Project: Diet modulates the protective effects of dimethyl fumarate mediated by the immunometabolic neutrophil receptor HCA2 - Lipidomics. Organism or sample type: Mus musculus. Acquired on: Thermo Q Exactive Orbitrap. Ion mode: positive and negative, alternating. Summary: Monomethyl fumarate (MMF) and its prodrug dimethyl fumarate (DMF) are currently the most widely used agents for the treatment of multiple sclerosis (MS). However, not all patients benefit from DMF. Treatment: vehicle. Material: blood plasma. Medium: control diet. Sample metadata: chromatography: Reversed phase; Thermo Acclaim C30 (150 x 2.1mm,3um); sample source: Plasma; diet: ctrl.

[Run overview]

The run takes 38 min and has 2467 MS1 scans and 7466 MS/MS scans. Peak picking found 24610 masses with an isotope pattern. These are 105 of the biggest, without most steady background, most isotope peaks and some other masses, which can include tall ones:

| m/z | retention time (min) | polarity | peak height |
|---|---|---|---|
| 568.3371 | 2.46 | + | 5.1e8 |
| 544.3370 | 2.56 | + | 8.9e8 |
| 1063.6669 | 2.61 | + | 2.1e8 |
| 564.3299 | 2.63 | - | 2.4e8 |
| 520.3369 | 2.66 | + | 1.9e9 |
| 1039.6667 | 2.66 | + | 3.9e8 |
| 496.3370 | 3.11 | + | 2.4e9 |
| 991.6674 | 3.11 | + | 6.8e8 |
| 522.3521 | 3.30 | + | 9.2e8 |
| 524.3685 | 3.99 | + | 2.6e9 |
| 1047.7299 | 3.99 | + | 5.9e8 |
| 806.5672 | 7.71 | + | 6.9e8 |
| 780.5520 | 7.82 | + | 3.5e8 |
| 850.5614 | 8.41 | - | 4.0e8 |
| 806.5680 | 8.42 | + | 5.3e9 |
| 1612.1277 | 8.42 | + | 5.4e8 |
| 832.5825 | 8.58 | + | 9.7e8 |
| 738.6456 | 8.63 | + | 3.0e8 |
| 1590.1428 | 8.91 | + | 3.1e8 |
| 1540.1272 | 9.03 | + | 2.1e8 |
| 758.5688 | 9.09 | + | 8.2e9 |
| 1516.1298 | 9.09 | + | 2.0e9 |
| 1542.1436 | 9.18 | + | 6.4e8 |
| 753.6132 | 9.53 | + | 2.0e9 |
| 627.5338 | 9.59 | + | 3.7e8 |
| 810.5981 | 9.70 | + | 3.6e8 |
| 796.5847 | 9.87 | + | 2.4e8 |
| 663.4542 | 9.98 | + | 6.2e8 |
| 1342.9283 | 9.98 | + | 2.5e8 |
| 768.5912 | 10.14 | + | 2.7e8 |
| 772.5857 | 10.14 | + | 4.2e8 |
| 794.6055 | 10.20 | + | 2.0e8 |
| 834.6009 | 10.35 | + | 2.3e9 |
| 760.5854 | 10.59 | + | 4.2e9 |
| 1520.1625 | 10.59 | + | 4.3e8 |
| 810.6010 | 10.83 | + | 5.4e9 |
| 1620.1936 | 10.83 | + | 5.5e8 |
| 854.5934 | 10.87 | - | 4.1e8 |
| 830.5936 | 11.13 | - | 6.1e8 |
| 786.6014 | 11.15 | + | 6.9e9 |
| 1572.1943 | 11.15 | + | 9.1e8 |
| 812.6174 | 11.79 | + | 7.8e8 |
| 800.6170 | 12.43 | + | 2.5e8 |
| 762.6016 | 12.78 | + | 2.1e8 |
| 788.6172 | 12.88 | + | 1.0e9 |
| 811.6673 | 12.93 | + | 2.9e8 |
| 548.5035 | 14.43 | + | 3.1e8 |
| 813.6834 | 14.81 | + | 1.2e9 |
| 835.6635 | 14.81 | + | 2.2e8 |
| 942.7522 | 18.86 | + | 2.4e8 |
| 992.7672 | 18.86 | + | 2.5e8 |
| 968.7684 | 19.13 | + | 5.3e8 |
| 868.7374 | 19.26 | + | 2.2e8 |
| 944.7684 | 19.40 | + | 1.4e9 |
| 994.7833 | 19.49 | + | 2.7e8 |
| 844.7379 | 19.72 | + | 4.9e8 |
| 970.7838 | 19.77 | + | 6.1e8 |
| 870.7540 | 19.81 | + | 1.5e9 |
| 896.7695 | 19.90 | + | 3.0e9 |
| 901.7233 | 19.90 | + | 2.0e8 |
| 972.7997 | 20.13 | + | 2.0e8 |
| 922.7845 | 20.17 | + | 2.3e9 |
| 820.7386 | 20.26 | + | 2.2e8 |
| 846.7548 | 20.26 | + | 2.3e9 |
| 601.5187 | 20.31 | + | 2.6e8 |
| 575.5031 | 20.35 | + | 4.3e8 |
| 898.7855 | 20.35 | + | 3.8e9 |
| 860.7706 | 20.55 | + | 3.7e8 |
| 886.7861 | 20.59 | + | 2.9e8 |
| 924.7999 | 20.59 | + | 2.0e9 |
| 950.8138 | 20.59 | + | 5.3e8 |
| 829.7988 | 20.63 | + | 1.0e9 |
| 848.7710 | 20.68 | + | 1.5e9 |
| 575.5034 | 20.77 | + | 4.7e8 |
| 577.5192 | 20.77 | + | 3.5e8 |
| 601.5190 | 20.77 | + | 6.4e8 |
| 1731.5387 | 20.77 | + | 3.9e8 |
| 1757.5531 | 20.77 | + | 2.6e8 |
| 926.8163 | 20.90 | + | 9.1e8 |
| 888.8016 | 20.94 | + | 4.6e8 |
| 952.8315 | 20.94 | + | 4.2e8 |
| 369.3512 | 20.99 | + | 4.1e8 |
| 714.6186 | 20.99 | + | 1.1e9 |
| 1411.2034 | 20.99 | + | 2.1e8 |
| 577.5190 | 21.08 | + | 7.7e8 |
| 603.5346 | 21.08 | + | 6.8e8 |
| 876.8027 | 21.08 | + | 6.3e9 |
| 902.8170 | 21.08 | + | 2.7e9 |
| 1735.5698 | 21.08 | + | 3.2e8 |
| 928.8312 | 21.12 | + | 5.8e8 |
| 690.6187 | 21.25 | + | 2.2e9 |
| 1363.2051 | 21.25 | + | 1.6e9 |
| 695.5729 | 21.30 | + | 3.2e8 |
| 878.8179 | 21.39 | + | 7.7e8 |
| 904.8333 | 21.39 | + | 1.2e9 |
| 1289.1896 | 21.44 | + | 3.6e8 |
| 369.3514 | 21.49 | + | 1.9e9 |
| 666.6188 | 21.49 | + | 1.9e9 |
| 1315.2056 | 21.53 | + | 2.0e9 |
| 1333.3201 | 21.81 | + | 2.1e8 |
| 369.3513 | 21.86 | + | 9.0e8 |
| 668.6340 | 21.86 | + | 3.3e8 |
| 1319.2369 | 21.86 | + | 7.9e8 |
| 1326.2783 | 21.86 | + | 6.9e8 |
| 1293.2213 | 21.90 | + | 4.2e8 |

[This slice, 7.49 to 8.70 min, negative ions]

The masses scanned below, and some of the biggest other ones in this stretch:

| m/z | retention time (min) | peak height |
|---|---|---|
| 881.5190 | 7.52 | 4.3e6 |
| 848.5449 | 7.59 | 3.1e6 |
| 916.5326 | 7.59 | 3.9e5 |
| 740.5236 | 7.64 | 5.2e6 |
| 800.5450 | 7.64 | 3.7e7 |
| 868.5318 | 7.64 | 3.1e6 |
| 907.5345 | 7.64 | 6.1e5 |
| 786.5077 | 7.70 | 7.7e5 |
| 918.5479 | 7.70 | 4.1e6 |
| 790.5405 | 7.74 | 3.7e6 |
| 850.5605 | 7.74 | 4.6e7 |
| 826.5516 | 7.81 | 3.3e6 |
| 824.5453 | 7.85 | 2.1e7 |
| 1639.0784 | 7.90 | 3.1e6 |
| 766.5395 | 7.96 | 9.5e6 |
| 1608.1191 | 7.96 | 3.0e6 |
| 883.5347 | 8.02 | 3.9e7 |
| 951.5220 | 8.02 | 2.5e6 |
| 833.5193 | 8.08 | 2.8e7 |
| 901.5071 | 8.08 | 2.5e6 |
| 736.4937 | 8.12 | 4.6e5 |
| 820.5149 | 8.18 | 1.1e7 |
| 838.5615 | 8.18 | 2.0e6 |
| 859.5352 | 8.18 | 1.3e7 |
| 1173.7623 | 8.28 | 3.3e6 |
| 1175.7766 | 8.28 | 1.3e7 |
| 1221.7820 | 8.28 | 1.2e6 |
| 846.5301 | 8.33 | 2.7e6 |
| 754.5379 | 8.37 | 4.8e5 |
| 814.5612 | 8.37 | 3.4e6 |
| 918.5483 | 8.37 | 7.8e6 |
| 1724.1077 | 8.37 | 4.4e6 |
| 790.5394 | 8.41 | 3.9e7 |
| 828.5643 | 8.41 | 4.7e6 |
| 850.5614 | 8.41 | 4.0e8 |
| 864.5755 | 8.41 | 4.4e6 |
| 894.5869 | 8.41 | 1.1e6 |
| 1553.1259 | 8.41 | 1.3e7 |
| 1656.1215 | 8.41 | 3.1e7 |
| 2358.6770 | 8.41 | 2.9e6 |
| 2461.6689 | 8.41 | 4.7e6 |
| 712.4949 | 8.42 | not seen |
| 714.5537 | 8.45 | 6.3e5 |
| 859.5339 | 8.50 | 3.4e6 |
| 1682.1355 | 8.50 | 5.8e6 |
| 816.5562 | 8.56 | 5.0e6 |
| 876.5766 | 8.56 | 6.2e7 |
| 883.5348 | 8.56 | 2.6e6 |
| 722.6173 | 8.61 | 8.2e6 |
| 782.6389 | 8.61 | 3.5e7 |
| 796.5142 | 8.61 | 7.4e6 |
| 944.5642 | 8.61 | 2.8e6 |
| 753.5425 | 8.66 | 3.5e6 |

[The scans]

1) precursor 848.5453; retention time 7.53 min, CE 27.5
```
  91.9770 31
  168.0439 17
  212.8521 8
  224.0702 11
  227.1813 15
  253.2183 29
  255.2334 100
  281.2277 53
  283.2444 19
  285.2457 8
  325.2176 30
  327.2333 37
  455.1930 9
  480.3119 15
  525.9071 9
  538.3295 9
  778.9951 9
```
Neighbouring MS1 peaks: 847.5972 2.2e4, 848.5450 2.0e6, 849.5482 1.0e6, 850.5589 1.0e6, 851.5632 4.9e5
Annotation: Probably PC 38:7, C46H78NO8P, as [M+HCOO]-.
Fragment ions: 168.0439 = C4H11NO4P- | 224.0702 = C7H15NO5P- | 227.1813 = C17H23- | 253.2183 = C16H29O2- | 255.2334 = C16H31O2- | 283.2444 = C21H31- | 285.2457 = C17H33O3-

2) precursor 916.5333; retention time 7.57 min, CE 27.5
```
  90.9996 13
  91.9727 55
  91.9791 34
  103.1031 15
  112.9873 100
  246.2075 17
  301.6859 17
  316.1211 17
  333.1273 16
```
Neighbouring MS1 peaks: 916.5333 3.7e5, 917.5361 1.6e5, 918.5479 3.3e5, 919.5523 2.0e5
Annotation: Elutes with scan 1, and the two masses fit one molecule, C46H78NO8P, as [M+HCOO]- there and [M+HCOO+HCOONa]- here. That would make the ion C48H80NNaO12P-.
Fragment ions: 112.9873 = C4HO4- | 246.2075 = C13H28NO3- | 316.1211 = C17H18NO5-

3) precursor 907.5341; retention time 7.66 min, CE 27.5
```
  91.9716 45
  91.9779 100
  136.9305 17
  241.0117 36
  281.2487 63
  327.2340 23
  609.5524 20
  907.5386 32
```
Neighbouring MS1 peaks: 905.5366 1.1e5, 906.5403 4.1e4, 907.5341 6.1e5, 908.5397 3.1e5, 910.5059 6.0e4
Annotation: [M-H]- of PI 18:1_22:6, C49H81O13P (rule-based lipid annotation).
Fragment ions: 241.0117 = C6H10O8P- | 281.2487 = C18H33O2- | 907.5386 = C49H80O13P- precursor

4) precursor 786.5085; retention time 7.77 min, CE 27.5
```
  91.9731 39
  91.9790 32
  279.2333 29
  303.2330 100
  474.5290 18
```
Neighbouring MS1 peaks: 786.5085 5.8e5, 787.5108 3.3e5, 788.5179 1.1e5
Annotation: Likely formula C45H74NO8P ([M-H]-, ion C45H73NO8P-).
Fragment ions: 279.2333 = C18H31O2- | 303.2330 = C20H31O2-

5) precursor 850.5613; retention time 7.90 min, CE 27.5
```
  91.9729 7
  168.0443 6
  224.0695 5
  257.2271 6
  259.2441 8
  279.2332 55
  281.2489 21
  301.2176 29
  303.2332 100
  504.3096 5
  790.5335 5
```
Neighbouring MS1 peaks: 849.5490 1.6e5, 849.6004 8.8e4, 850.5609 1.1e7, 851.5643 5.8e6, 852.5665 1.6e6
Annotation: Likely formula C46H80NO8P ([M+HCOO]-, ion C47H81NO10P-).
Fragment ions: 168.0443 = C4H11NO4P- | 224.0695 = C7H15NO5P- | 257.2271 = C19H29- | 259.2441 = C19H31- | 279.2332 = C18H31O2- | 281.2489 = C18H33O2- | 301.2176 = C20H29O2- | 303.2332 = C20H31O2- | 504.3096 = C25H47NO7P-

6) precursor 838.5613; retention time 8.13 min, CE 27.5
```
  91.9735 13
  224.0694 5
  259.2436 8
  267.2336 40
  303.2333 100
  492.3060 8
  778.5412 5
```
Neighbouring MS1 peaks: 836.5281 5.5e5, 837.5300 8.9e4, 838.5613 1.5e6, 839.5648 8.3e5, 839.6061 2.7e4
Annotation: Level 3: PC 17:1_20:4 | C45H80NO8P | [M+HCOO]-.
Fragment ions: 224.0694 = C7H15NO5P- | 259.2436 = C19H31- | 267.2336 = C17H31O2- | 303.2333 = C20H31O2- | 778.5412 = C44H77NO8P- (loss of C2H4O2)

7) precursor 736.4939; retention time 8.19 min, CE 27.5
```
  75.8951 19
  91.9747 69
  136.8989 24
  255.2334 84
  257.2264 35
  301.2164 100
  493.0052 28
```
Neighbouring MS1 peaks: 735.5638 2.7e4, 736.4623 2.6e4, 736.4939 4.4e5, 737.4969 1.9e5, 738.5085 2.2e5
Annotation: Likely formula C41H72NO8P ([M-H]-, ion C41H71NO8P-).
Fragment ions: 255.2334 = C16H31O2- | 257.2264 = C19H29- | 301.2164 = C20H29O2-

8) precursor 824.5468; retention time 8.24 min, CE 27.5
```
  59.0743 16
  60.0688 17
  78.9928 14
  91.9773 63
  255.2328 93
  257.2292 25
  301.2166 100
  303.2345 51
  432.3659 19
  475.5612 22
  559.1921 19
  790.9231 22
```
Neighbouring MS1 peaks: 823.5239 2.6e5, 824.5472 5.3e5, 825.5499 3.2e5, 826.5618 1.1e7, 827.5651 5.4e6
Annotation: Composition C45H79NO10P-; not identified further.
Fragment ions: 255.2328 = C16H31O2- | 257.2292 = C19H29- | 301.2166 = C20H29O2- | 303.2345 = C20H31O2-

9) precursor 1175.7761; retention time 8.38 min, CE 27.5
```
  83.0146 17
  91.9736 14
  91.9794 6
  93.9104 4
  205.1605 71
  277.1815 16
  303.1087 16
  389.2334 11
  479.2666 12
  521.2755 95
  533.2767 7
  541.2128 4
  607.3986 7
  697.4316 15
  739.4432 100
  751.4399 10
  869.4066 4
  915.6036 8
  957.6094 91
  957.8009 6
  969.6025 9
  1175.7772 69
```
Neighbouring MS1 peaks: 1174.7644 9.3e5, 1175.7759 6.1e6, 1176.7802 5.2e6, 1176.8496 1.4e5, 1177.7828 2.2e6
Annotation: Tentative: Antioxidant 1010 (C73H108O12, [M-H]-), CC(C)(C)c1cc(CCC(=O)OCC(COC(=O)CCc2cc(C(C)(C)C)c(O)c(C(C)(C)C)c2)(COC(=O)CCc2cc(C(C)(C)C)c(O)c(C(C)(C)C)c2)COC(=O)CCc2cc(C(C)(C)C)c(O)c(C(C)(C)C)c2)cc(C(C)(C)C)c1O, or a close isomer.
Fragment ions: 83.0146 = C4H3O2- | 205.1605 = C14H21O- | 277.1815 = C17H25O3- | 389.2334 = C23H33O5- | 751.4399 = C44H63O10- | 915.6036 = C56H83O10- | 957.6094 = C58H85O11- | 1175.7772 = C73H107O12- precursor

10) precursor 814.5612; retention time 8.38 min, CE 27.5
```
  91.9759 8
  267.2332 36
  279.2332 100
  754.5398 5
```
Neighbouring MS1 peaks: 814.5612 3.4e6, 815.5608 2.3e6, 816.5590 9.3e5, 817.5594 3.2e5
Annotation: Level 3: PC 17:1_18:2 | C43H80NO8P | [M+HCOO]-.
Fragment ions: 267.2332 = C17H31O2- | 279.2332 = C18H31O2- | 754.5398 = C42H77NO8P- (loss of C2H4O2)

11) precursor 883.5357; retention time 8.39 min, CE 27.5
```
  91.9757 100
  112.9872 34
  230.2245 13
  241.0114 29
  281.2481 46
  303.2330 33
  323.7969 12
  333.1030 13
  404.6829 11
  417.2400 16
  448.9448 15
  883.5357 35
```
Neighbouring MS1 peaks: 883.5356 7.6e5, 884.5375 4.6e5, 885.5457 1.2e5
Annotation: Level 3: PI 18:1_20:4 | C47H81O13P | [M-H]-.
Fragment ions: 112.9872 = C4HO4- | 241.0114 = C6H10O8P- | 281.2481 = C18H33O2- | 303.2330 = C20H31O2- | 417.2400 = C21H38O6P- | 883.5357 = C47H80O13P- precursor

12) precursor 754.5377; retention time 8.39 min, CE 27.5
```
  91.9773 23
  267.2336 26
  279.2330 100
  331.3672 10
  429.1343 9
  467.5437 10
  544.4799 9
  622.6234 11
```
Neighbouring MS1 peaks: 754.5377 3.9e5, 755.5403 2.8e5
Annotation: Tentative composition C42H77NO8P-.
Fragment ions: 267.2336 = C17H31O2- | 279.2330 = C18H31O2-
Structure candidates for C42H78NO8P [M-H]-, most likely first: CCCCCC=CCC=CCCCCCCCC(=O)OC(COC=CCCCCCCCCC(C)C)COP(=O)(O)OCCNC(=O)CCCCC: 11% | PE-NMe(18:1(11Z)/18:2(9Z,12Z)), CCCCCC=CCC=CCCCCCCCC(=O)OC(COC(=O)CCCCCCCCCC=CCCCCCC)COP(=O)(O)OCCNC: 3% | something else: 86%

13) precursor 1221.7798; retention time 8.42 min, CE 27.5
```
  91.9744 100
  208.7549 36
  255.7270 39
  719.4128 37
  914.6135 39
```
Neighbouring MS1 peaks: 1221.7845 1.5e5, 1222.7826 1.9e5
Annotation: Comes out with scan 9, and together they fit one molecule, C73H108O12, as [M-H]- there and [M+HCOO]- here. That would make the ion C74H109O14-.

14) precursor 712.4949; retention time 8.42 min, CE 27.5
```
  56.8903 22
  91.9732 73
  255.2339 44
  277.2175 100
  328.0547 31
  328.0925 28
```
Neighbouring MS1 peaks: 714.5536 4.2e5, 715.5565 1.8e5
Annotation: Probably PE 34:3, C39H72NO8P, as [M-H]-.

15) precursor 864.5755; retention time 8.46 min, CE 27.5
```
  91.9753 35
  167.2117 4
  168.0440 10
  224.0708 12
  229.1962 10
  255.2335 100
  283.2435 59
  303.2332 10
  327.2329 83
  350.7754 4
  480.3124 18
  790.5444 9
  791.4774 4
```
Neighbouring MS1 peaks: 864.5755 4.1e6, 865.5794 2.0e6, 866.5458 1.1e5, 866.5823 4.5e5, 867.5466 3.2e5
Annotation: Level 3: PC 16:0_22:6 | C46H80NO8P | [M+CH3COO]-.
Fragment ions: 168.0440 = C4H11NO4P- | 229.1962 = C17H25- | 255.2335 = C16H31O2- | 283.2435 = C21H31- | 303.2332 = C20H31O2-

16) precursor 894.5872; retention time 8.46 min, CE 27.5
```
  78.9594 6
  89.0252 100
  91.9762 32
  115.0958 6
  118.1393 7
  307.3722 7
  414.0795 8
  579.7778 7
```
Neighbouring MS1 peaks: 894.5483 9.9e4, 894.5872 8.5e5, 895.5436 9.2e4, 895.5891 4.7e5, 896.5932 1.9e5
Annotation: Composition C49H85NO11P-; not identified further. Another ion of the same compound would help confirm this.
Fragment ions: 78.9594 = O3P- | 89.0252 = C3H5O3-

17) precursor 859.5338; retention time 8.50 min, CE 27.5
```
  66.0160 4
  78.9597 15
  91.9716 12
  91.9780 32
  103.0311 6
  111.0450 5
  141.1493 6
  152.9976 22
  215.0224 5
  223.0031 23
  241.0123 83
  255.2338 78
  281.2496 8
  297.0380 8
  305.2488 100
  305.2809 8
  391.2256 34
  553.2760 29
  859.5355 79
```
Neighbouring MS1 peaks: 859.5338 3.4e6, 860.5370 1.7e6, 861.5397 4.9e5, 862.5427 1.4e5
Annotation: Fragments are those of a phosphatidylinositol. Mass fits PI 16:0_20:3, C45H81O13P, as [M-H]-. Double-bond positions are not determined.
Fragment ions: 78.9597 = O3P- | 111.0450 = C6H7O2- | 241.0123 = C6H10O8P- | 255.2338 = C16H31O2- | 281.2496 = C18H33O2- | 297.0380 = C9H14O9P- | 305.2488 = C20H33O2- | 391.2256 = C19H36O6P- | 553.2760 = C25H46O11P- | 859.5355 = C45H80O13P- precursor

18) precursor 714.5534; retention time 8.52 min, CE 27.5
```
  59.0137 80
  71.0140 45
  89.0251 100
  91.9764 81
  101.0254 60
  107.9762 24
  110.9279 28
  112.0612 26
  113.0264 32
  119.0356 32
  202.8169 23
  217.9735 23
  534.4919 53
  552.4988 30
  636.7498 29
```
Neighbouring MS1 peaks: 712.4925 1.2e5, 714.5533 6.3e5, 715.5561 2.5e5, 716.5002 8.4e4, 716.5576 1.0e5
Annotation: Likely formula C40H77NO9 ([M-H]-, ion C40H76NO9-).
Fragment ions: 59.0137 = C2H3O2- | 71.0140 = C3H3O2- | 89.0251 = C3H5O3- | 101.0254 = C4H5O3- | 119.0356 = C4H7O4- | 534.4919 = C34H64NO3- (loss of C6H12O6) | 552.4988 = C34H66NO4- (loss of C6H10O5)

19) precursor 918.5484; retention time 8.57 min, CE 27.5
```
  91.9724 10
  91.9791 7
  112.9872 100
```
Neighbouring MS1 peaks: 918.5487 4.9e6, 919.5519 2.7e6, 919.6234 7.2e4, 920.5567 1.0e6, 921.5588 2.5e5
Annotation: Appears at about the same time as scan 15, and together they fit one molecule, C46H80NO8P, as [M+CH3COO]- there and [M+CF3COO]- here. Going by this scan only: Composition C48H82NNaO12P-; not identified further. Another ion of the same compound would help confirm this.
Fragment ions: 112.9872 = C4HO4-

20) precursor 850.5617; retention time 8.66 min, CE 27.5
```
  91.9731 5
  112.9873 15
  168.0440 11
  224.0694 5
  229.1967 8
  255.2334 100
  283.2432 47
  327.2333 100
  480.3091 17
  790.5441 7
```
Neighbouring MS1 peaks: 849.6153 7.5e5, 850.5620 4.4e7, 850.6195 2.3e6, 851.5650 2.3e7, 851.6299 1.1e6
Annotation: This mass peaks at the same time as that of scan 10, and the two masses fit one molecule, C43H80NO8P, as [M+HCOO]- there and [M-H+CH3COONa]- here. Without that clue: [M+HCOO]- of PC 16:0_22:6, C46H80NO8P (rule-based lipid annotation).
Fragment ions: 112.9873 = C4HO4- | 168.0440 = C4H11NO4P- | 224.0694 = C7H15NO5P- | 229.1967 = C17H25- | 255.2334 = C16H31O2- | 283.2432 = C21H31- | 480.3091 = C23H47NO7P- | 790.5441 = C45H77NO8P- (loss of C2H4O2)

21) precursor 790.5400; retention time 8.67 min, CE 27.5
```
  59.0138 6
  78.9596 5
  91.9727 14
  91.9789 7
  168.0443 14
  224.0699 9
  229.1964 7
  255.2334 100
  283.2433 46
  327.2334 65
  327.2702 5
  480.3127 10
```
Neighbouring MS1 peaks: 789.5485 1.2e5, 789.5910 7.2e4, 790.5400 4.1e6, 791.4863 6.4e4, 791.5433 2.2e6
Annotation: This mass peaks at the same time as that of scan 10, and together they fit one molecule, C43H80NO8P, as [M+HCOO]- there and [M+Na-2H]- here. Without that clue: Likely formula C45H78NO8P ([M-H]-, ion C45H77NO8P-).
Fragment ions: 59.0138 = C2H3O2- | 78.9596 = O3P- | 168.0443 = C4H11NO4P- | 224.0699 = C7H15NO5P- | 229.1964 = C17H25- | 255.2334 = C16H31O2- | 283.2433 = C21H31- | 327.2702 = C23H35O-
Structure candidates for C45H78NO8P [M-H]-, most likely first: PE-NMe2(16:0/22:6(4Z,7Z,10Z,13Z,16Z,19Z)), CCC=CCC=CCC=CCC=CCC=CCC=CCCC(=O)OC(COC(=O)CCCCCCCCCCCCCCC)COP(=O)(O)OCCN(C)C: 22% | PE-NMe2(22:6(4Z,7Z,10Z,13Z,16Z,19Z)/16:0), CCC=CCC=CCC=CCC=CCC=CCC=CCCC(=O)OCC(COP(=O)(O)OCCN(C)C)OC(=O)CCCCCCCCCCCCCCC: 17% | something else: 61%

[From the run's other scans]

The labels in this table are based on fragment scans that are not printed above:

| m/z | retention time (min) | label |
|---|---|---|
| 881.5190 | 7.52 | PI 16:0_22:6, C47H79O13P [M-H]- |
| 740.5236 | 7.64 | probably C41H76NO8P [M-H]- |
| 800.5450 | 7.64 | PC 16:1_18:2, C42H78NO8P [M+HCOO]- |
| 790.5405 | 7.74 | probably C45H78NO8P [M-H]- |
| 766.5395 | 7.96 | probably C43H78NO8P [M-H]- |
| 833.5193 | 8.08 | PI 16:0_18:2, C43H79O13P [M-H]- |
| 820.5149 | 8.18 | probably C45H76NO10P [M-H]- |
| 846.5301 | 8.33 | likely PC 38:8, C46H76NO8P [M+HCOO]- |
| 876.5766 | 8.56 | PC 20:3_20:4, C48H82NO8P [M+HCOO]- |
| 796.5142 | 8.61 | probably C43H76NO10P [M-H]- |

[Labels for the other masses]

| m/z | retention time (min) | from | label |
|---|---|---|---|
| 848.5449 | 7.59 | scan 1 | likely PC 38:7, C46H78NO8P [M+HCOO]- |
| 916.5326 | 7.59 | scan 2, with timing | probably [M+HCOO+HCOONa]- of the molecule that gives 848.5449 (likely PC 38:7) |
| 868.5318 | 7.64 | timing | probably [M+HCOO+HCOONa]- of the molecule that gives 800.5450 (PC 16:1_18:2) |
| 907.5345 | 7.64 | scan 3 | PI 18:1_22:6, C49H81O13P [M-H]- |
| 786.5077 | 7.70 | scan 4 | probably C45H74NO8P [M-H]- |
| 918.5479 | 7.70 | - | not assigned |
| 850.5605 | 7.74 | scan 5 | probably C46H80NO8P [M+HCOO]- |
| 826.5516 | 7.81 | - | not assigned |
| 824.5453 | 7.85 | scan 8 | C45H79NO10P- |
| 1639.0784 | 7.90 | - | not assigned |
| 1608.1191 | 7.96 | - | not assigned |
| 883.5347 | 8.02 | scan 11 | PI 18:1_20:4, C47H81O13P [M-H]- |
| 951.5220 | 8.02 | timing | probably [M-H+HCOONa]- of the molecule that gives 883.5347 (PI 18:1_20:4) |
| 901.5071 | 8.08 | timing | probably [M-H+HCOONa]- of the molecule that gives 833.5193 (PI 16:0_18:2) |
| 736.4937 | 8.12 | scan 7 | probably C41H72NO8P [M-H]- |
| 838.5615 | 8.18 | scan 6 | PC 17:1_20:4, C45H80NO8P [M+HCOO]- |
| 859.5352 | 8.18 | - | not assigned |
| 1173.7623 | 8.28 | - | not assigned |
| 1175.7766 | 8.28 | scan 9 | tentatively Antioxidant 1010 or an isomer, C73H108O12 [M-H]-, usually a lab contaminant |
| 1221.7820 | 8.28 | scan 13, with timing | probably [M+HCOO]- of the molecule that gives 1175.7766 (tentatively Antioxidant 1010 or an isomer), usually a lab contaminant |
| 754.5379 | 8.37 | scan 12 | tentatively C42H77NO8P- |
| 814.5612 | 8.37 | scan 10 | PC 17:1_18:2, C43H80NO8P [M+HCOO]- |
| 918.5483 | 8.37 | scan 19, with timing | probably [M+HCOO+HCOONa]- of the molecule that gives 850.5614 (PC 16:0_22:6) |
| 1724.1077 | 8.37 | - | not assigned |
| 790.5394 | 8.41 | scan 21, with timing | probably C45H78NO8P [M-H]-, though it may just be [M+Na-2H]- of the molecule that gives 814.5612 (PC 17:1_18:2) |
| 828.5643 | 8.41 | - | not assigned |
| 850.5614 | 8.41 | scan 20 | PC 16:0_22:6, C46H80NO8P [M+HCOO]- |
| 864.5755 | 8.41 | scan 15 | PC 16:0_22:6, C46H80NO8P [M+CH3COO]- |
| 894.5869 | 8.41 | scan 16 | probably C49H85NO11P- |
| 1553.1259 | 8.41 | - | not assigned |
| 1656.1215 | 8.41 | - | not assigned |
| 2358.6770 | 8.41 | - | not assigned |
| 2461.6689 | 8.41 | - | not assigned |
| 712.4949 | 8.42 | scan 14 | likely PE 34:3, C39H72NO8P [M-H]- (not in the survey scan, so doubtful) |
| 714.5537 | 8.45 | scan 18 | probably C40H77NO9 [M-H]- |
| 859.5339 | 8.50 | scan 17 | PI 16:0_20:3, C45H81O13P [M-H]- |
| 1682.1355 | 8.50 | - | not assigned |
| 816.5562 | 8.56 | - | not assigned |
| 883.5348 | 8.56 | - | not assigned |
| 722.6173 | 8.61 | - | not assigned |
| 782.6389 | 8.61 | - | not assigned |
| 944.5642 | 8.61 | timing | probably [M+HCOO+HCOONa]- of the molecule that gives 876.5766 (PC 20:3_20:4) |
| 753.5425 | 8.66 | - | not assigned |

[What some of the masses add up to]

- At 7.59 min, 2 masses probably come from one molecule, likely PC 38:7 (C46H78NO8P): 848.5449 [M+HCOO]- and 916.5326 [M+HCOO+HCOONa]-.
- At 7.64 min, 2 masses probably come from one molecule, PC 16:1_18:2 (C42H78NO8P): 800.5450 [M+HCOO]- and 868.5318 [M+HCOO+HCOONa]-.
- At 8.02 min, 2 masses probably come from one molecule, PI 18:1_20:4 (C47H81O13P): 883.5347 [M-H]- and 951.5220 [M-H+HCOONa]-.
- At 8.08 min, 2 masses probably come from one molecule, PI 16:0_18:2 (C43H79O13P): 833.5193 [M-H]- and 901.5071 [M-H+HCOONa]-.
- At 8.28 min, 2 masses probably come from one molecule, tentatively Antioxidant 1010 or an isomer (C73H108O12), usually a lab contaminant: 1175.7766 [M-H]- and 1221.7820 [M+HCOO]-.
- At 8.41 min, 2 masses probably come from one molecule, PC 16:0_22:6 (C46H80NO8P): 850.5614 [M+HCOO]- and 918.5483 [M+HCOO+HCOONa]-.
- At 8.56 min, 2 masses probably come from one molecule, PC 20:3_20:4 (C48H82NO8P): 876.5766 [M+HCOO]- and 944.5642 [M+HCOO+HCOONa]-.